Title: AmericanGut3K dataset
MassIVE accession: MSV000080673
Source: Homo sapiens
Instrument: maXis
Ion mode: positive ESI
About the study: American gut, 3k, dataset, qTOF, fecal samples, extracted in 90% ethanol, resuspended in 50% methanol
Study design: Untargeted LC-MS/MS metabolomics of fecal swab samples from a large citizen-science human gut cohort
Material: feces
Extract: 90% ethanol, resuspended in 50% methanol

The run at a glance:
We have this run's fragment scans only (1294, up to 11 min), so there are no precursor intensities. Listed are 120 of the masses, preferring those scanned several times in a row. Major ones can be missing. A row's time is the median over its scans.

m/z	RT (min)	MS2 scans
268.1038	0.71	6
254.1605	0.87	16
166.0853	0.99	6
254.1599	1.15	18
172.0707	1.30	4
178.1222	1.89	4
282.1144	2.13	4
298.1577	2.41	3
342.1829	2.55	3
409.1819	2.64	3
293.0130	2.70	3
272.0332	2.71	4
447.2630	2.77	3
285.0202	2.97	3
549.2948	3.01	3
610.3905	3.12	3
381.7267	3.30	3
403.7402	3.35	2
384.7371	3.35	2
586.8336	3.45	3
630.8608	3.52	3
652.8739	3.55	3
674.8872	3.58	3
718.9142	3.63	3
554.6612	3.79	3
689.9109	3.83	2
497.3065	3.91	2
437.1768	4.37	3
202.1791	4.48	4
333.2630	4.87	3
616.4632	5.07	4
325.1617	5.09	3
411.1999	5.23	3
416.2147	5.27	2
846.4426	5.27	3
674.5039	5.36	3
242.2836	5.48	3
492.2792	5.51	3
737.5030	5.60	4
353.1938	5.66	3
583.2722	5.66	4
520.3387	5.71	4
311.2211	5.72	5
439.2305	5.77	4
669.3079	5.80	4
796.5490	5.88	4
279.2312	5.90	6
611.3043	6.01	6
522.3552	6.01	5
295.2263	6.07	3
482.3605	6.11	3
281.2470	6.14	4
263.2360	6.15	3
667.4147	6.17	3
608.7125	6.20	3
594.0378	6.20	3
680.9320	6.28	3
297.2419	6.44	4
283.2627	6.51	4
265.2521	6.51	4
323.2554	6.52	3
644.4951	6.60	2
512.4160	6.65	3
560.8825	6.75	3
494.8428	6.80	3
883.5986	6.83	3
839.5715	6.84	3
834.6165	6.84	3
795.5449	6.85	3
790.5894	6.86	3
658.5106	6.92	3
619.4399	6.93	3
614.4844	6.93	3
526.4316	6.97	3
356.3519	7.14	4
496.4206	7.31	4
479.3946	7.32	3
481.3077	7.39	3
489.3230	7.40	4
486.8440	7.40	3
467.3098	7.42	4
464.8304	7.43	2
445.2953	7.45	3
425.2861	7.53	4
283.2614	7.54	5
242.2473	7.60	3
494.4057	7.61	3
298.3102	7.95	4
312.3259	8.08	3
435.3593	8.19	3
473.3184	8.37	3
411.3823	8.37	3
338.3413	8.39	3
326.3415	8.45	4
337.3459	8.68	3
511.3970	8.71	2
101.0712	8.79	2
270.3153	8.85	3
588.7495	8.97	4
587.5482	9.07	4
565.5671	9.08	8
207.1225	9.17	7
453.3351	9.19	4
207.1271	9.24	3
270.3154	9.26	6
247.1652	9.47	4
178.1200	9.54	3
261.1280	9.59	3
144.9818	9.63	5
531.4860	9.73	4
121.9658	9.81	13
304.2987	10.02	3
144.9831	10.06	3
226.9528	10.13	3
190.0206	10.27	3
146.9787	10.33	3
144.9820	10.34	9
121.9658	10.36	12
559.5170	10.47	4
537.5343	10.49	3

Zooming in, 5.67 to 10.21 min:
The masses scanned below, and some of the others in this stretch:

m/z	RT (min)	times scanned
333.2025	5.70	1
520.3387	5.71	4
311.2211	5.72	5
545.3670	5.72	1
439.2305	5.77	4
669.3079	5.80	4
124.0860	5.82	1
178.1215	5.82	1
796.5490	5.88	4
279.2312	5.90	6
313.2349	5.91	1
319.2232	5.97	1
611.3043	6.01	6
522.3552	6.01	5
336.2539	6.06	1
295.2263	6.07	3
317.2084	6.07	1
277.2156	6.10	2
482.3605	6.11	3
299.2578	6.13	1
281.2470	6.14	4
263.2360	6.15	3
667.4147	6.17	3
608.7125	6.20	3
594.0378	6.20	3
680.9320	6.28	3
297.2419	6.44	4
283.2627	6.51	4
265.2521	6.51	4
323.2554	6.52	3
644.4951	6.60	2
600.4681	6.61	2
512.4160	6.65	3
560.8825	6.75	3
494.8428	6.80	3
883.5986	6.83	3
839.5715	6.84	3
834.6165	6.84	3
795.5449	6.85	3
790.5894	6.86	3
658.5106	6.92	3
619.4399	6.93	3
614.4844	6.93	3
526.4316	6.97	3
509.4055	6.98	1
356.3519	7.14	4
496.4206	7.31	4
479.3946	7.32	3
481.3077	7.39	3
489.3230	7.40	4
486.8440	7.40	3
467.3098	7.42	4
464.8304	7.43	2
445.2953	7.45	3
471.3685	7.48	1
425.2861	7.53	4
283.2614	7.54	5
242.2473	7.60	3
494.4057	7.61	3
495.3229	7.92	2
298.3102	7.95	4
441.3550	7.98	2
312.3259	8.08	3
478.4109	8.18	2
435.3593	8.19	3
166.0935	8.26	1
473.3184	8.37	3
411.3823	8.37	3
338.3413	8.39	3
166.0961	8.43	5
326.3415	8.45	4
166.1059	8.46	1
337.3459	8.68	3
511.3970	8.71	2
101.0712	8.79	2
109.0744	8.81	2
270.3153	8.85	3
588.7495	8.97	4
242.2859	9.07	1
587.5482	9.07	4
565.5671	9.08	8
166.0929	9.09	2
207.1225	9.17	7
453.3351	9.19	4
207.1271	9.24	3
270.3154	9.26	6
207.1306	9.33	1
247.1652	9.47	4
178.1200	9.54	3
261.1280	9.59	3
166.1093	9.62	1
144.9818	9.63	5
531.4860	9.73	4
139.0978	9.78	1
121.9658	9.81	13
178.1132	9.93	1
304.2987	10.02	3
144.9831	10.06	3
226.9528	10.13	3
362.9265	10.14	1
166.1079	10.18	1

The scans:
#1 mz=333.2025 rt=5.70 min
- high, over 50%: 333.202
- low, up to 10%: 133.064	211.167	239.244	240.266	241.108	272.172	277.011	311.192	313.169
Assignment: Best ion formula, uncertain: C18H30NaO4+. Another ion of the same compound would help confirm this.

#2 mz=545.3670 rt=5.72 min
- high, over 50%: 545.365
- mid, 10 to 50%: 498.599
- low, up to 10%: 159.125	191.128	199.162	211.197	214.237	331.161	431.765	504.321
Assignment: Best ion formula, uncertain: C27H54NaO9+. Another ion of the same compound would help confirm this.

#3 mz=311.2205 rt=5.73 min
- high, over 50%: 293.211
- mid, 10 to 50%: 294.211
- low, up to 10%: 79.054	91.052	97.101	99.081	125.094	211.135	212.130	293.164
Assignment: C18H31O4+; most likely C18H30O4 as [M+H]+. No structure assigned.
Assigned peaks:
  79.054 C6H7+
  97.101 C7H13+
  99.081 C6H11O+
  293.211 C18H29O3+ (H2O lost)

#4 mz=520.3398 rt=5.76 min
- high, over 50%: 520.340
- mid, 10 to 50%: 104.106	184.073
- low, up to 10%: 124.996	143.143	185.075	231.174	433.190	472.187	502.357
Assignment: LPC 18:2, C26H50NO7P, [M+H]+; lysophosphatidylcholine by its class-specific fragments. Double-bond position and branching are not determined.
Assigned peaks:
  143.143 C9H19O+
  184.073 C5H15NO4P+
  231.174 C16H23O+
  520.340 precursor

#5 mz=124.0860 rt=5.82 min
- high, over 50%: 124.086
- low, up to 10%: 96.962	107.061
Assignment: C6H10N3+; most likely C6H9N3 as [M+H]+. No structure assigned. A better scan would help confirm this.
Possible structures for C6H9N3 [M+H]+ (probability):
  1,2,3,3a-tetrahydrocyclopenta[c]pyrazol-3-amine, NC1NNC2=CC=CC21, p=0.21
  (1-methyl-4-pyridinylidene)hydrazine, Cn1ccc(=NN)cc1, p=0.10
  benzene-1,3,5-triamine, Nc1cc(N)cc(N)c1, p=0.08
  benzene-1,2,4-triamine, Nc1ccc(N)c(N)c1, p=0.06
  not listed, p=0.55
Assigned peaks:
  107.061 C6H7N2+ (NH3 lost)
  124.086 precursor

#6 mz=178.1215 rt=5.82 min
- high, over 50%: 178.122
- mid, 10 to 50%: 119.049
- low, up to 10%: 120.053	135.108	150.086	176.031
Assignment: The ion is C11H16NO+. A better scan would help confirm this.

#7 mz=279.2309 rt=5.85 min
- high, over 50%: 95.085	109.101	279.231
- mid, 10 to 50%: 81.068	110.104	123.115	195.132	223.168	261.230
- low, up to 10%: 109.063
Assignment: The ion is C18H31O2+. A better scan would help confirm this.
Assigned peaks:
  95.085 C7H11+
  109.101 C8H13+
  223.168 C14H23O2+ (C4H8 lost)
  279.231 precursor

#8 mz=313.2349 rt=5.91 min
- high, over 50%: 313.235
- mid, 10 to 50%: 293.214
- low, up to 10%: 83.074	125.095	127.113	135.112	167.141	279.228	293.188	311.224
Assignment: By mass alone: 135.112 C5H15N2O2+.

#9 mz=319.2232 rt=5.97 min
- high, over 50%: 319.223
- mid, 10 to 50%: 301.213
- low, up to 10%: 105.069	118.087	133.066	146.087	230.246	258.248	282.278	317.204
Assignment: Best ion formula, uncertain: C18H32NaO3+. A better scan would help confirm this.

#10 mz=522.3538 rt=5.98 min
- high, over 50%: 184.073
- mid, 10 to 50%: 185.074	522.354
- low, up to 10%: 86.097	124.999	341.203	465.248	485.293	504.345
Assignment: The ion is C26H53NO7P+. Class: Glycerophospholipids.
Assigned peaks:
  124.999 C2H6O4P+
  184.073 C5H15NO4P+
  522.354 precursor

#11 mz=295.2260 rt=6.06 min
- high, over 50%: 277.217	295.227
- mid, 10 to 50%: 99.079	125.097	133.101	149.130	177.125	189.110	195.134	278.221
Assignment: The ion is C18H31O3+.
Assigned peaks:
  125.097 C8H13O+
  133.101 C10H13+
  277.217 C18H29O2+ (H2O lost)
  295.227 precursor

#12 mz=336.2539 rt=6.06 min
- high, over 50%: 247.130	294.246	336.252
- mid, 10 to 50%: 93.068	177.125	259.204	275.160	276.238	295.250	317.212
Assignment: Best ion formula, uncertain: C20H34NO3+. Much of the strong signal is not assigned to this ion.

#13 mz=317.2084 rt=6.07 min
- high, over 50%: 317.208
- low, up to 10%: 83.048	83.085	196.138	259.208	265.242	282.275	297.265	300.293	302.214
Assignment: The ion is C18H30NaO3+. Another ion of the same compound would help confirm this.

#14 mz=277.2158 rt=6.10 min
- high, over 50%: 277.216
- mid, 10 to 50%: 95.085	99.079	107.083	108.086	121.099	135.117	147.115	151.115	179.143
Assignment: The ion is C18H29O2+. A better scan would help confirm this.

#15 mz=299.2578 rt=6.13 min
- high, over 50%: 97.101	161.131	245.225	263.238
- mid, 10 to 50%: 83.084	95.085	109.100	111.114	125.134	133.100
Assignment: The ion is C18H35O3+. Class: Fatty Acyls.
Assigned peaks:
  95.085 C7H11+
  97.101 C7H13+
  133.100 C10H13+
  161.131 C12H17+
  245.225 C18H29+ (3 H2O lost)
  263.238 C18H31O+ (2 H2O lost)

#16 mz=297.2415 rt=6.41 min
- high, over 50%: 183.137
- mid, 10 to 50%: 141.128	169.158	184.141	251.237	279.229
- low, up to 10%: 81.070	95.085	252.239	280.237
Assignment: The ion is C18H33O3+.
Assigned peaks:
  81.070 C6H9+
  95.085 C7H11+
  141.128 C9H17O+
  169.158 C11H21O+
  183.137 C11H19O2+
  251.237 C17H31O+ (CH2O2 lost)
  279.229 C18H31O2+ (H2O lost)

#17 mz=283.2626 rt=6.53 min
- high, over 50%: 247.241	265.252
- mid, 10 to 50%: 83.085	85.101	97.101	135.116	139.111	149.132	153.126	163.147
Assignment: The ion is C18H35O2+.
Assigned peaks:
  83.085 C6H11+
  85.101 C6H13+
  97.101 C7H13+
  135.116 C10H15+
  139.111 C9H15O+
  149.132 C11H17+
  153.126 C10H17O+
  247.241 C18H31+ (2 H2O lost)
  265.252 C18H33O+ (H2O lost)

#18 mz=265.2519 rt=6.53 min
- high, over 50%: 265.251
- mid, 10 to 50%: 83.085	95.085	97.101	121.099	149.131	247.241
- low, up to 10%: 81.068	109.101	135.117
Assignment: The ion is C18H33O+.
Assigned peaks:
  83.085 C6H11+
  95.085 C7H11+
  97.101 C7H13+
  109.101 C8H13+
  135.117 C10H15+
  149.131 C11H17+
  247.241 C18H31+ (H2O lost)
  265.251 precursor

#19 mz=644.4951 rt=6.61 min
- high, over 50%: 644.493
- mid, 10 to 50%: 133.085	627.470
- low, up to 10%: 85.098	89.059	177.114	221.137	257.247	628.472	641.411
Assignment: The ion is C32H70NO11+.
Assigned peaks:
  89.059 C4H9O2+
  133.085 C6H13O3+
  221.137 C10H21O5+
  257.247 C16H33O2+
  627.470 C32H67O11+ (NH3 lost)
  644.493 precursor

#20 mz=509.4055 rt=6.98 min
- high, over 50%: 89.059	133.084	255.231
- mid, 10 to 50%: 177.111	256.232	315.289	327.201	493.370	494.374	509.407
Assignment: C27H57O8+; most likely C27H56O8 as [M+H]+. No structure assigned. Class: Organooxygen compounds.
Possible structures for C27H56O8 [M+H]+ (probability):
  CCCCCCCCCCCCCOCCOCCOCCOCCOCCOCCOCCO, p=0.20
  CC(C)CCCCCCCCCCOCCOCCOCCOCCOCCOCCOCCO, p=0.05
  not listed, p=0.75
Assigned peaks:
  255.231 C16H31O2+
  315.289 C19H39O3+
  327.201 C14H31O8+
  493.370 C26H53O8+ (CH4 lost)
  509.407 precursor

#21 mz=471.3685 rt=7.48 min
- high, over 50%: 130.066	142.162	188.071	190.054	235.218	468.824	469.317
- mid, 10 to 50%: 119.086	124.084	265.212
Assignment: Best ion formula, uncertain: C27H51O6+. A better scan would help confirm this.

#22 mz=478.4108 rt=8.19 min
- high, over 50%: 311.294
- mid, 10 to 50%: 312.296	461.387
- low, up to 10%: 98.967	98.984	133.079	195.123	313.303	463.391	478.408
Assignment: The ion is C26H56NO6+. Much of the strong signal is not assigned to this ion.

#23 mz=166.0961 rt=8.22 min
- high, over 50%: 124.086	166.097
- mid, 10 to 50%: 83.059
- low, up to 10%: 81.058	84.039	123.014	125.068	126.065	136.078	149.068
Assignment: Neutral losses: C2H2O to 124.086. By mass alone: 126.065 C5H8N3O+, 124.086 C6H10N3+.

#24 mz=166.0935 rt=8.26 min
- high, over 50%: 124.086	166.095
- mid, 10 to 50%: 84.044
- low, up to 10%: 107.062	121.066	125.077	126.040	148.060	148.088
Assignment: By mass alone: 124.086 C6H10N3+, 84.044 C4H6NO+.

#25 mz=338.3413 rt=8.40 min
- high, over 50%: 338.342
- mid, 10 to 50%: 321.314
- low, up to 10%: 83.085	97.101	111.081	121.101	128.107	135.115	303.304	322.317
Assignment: C22H44NO+; most likely C22H43NO as [M+H]+. No structure assigned.
Assigned peaks:
  83.085 C6H11+
  97.101 C7H13+
  111.081 C7H11O+
  121.101 C9H13+
  128.107 C7H14NO+
  303.304 C22H39+ (H2O + NH3 lost)
  321.314 C22H41O+ (NH3 lost)
  338.342 precursor

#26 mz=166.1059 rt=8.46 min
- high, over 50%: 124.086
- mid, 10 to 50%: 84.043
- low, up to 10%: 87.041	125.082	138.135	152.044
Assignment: No annotation.

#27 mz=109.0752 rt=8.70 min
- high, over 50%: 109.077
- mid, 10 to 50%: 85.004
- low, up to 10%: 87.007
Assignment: The ion is C6H9N2+. A better scan would help confirm this.

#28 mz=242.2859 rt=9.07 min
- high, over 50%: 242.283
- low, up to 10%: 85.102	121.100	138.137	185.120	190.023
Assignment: The ion is C16H36N+. A better scan would help confirm this.

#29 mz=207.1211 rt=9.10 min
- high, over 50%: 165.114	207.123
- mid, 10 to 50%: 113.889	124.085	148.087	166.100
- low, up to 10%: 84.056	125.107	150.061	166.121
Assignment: By mass alone: 125.107 C7H13N2+.

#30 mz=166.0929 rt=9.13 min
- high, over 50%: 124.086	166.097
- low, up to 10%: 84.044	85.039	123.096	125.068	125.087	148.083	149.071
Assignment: By mass alone: 84.044 C4H6NO+.

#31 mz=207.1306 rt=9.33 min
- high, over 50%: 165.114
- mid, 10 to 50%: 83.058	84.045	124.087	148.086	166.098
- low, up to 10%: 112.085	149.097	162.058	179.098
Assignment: Unassigned.

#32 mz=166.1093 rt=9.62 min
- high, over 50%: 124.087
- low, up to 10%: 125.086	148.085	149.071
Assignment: Best ion formula, uncertain: C7H12N5+. The call may need more than this one scan.
Possible structures for C7H11N5 [M+H]+ (probability):
  2-(4,6-dimethylpyrimidin-2-yl)guanidine, Cc1cc(C)nc(N=C(N)N)n1, p=0.13
  2-(2,6-dimethylpyrimidin-4-yl)guanidine, Cc1cc(N=C(N)N)nc(C)n1, p=0.05
  not listed, p=0.82
Assigned peaks:
  124.087 C6H10N3+ (CH2N2 lost)

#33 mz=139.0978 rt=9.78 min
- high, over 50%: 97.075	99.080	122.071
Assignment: C6H11N4+; most likely C6H10N4 as [M+H]+. No structure assigned.
Possible structures for C6H10N4 [M+H]+ (probability):
  3,5-dimethylpyrazole-1-carboximidamide, Cc1cc(C)n(C(=N)N)n1, p=0.44
  Cc1ncc(CN)c(N)n1, p=0.05
  5,7-dimethyl-1H-1,2,4-triazepin-3-amine, CC1=CC(C)=NC(N)=NN1, p=0.04
  not listed, p=0.47
Assigned peaks:
  97.075 C5H9N2+ (CH2N2 lost)
  122.071 C6H8N3+ (NH3 lost)

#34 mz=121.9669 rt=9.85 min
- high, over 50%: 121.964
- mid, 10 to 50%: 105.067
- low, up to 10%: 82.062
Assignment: Likely inorganic or metal-containing ion. A better scan would help confirm this.

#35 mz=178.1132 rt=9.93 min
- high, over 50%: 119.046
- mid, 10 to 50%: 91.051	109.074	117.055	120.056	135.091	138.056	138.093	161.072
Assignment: Not annotated.

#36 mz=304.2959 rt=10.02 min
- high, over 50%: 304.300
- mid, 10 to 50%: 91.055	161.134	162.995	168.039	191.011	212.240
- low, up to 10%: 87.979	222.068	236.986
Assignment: By mass alone: 91.055 C7H7+.

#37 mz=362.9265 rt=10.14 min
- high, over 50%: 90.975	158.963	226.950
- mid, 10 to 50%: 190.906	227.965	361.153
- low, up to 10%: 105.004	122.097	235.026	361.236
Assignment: Likely salt cluster ion.

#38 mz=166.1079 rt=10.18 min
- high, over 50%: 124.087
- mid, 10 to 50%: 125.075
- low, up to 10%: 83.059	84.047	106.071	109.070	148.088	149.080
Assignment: No confident match or formula.

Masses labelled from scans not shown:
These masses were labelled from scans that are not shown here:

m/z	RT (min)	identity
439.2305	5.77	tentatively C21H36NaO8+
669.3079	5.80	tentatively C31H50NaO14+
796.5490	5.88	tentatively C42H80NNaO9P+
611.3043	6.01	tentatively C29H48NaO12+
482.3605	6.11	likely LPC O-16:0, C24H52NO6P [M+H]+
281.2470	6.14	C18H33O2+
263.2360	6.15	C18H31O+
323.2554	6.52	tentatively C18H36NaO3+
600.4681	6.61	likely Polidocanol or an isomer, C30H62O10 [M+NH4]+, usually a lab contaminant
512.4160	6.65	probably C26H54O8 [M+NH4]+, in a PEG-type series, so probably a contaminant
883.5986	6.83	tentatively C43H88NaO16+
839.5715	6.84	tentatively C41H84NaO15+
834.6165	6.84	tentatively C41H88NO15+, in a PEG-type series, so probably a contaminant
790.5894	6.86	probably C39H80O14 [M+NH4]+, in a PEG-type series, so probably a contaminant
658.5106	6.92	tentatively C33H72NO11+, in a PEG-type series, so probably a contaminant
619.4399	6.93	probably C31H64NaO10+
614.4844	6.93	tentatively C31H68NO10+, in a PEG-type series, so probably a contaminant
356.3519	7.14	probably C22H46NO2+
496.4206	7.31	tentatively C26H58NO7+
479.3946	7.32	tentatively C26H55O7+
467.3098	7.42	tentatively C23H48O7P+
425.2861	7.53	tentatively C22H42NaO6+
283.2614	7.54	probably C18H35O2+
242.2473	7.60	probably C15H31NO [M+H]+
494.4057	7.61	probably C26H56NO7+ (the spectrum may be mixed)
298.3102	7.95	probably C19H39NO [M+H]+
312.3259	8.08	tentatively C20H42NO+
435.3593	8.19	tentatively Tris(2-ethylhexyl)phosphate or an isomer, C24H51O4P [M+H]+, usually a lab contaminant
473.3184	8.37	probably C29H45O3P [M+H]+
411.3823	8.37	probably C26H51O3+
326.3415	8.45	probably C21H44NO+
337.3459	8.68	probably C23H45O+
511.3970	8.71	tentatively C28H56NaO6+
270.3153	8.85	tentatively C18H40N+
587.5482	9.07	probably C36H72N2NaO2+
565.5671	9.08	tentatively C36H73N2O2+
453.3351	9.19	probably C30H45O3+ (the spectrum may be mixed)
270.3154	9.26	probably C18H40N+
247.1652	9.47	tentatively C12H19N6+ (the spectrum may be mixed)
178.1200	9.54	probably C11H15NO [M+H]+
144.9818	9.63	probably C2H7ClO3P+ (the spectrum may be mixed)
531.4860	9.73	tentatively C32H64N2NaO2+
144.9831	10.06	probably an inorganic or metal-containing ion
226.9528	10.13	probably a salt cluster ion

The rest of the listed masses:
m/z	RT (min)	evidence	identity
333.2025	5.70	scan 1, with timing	probably [M+Na]+ of the molecule that gives 311.2211 (C18H30O4)
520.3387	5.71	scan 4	LPC 18:2, C26H50NO7P [M+H]+
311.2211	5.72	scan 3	probably C18H30O4 [M+H]+
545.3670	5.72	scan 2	tentatively C27H54NaO9+
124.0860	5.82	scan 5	probably C6H9N3 [M+H]+
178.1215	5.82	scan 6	probably C11H16NO+
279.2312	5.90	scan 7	probably C18H31O2+
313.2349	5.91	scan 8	unlabelled
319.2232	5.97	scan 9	tentatively C18H32NaO3+
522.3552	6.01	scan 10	C26H53NO7P+
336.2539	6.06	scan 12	tentatively C20H34NO3+ (the spectrum may be mixed)
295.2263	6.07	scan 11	C18H31O3+
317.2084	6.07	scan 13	probably C18H30NaO3+
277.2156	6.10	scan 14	probably C18H29O2+
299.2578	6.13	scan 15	C18H35O3+
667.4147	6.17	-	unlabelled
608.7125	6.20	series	probably an ethoxylated polymer, in a series with steps of C2H4O
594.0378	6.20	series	probably an ethoxylated polymer, in a series with steps of C2H4O
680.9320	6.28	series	probably an ethoxylated polymer, in a series with steps of C2H4O
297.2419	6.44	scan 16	C18H33O3+
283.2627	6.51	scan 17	C18H35O2+
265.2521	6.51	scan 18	C18H33O+
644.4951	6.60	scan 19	C32H70NO11+, in a PEG-type series, so probably a contaminant
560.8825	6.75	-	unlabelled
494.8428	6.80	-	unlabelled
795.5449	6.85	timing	probably [M+Na]+ of the molecule that gives 790.5894 (C39H80O14), in a PEG-type series, so probably a contaminant
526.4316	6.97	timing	probably [M+NH4]+ of the molecule that gives 509.4055 (C27H56O8)
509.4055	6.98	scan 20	probably C27H56O8 [M+H]+
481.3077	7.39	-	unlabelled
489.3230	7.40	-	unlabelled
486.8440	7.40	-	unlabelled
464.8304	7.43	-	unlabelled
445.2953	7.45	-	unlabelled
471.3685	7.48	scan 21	tentatively C27H51O6+
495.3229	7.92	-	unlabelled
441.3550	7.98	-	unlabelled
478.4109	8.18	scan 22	probably C26H56NO6+ (the spectrum may be mixed)
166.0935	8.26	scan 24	unlabelled
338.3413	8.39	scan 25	probably C22H43NO [M+H]+
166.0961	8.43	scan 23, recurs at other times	unlabelled (perhaps background, or a peak's tail)
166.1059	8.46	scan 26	unlabelled
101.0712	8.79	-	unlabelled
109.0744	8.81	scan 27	probably C6H9N2+
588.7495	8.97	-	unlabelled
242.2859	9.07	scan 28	probably C16H36N+
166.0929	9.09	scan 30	unlabelled
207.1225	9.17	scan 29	unlabelled
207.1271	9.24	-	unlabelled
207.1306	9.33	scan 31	unlabelled
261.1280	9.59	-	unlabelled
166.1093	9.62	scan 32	tentatively C7H12N5+
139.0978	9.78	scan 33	probably C6H10N4 [M+H]+
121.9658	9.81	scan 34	probably an inorganic or metal-containing ion
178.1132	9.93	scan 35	unlabelled
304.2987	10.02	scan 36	unlabelled
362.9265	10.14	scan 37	probably a salt cluster ion
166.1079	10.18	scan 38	unlabelled

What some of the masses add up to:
- At 5.72 min, 2 masses probably come from one molecule, C18H30O4: 311.2211 [M+H]+ and 333.2025 [M+Na]+.
- At 6.86 min, 2 masses probably come from one molecule, C39H80O14, in a PEG-type series, so probably a contaminant: 790.5894 [M+NH4]+ and 795.5449 [M+Na]+.
- At 6.98 min, 2 masses probably come from one molecule, C27H56O8: 509.4055 [M+H]+ and 526.4316 [M+NH4]+.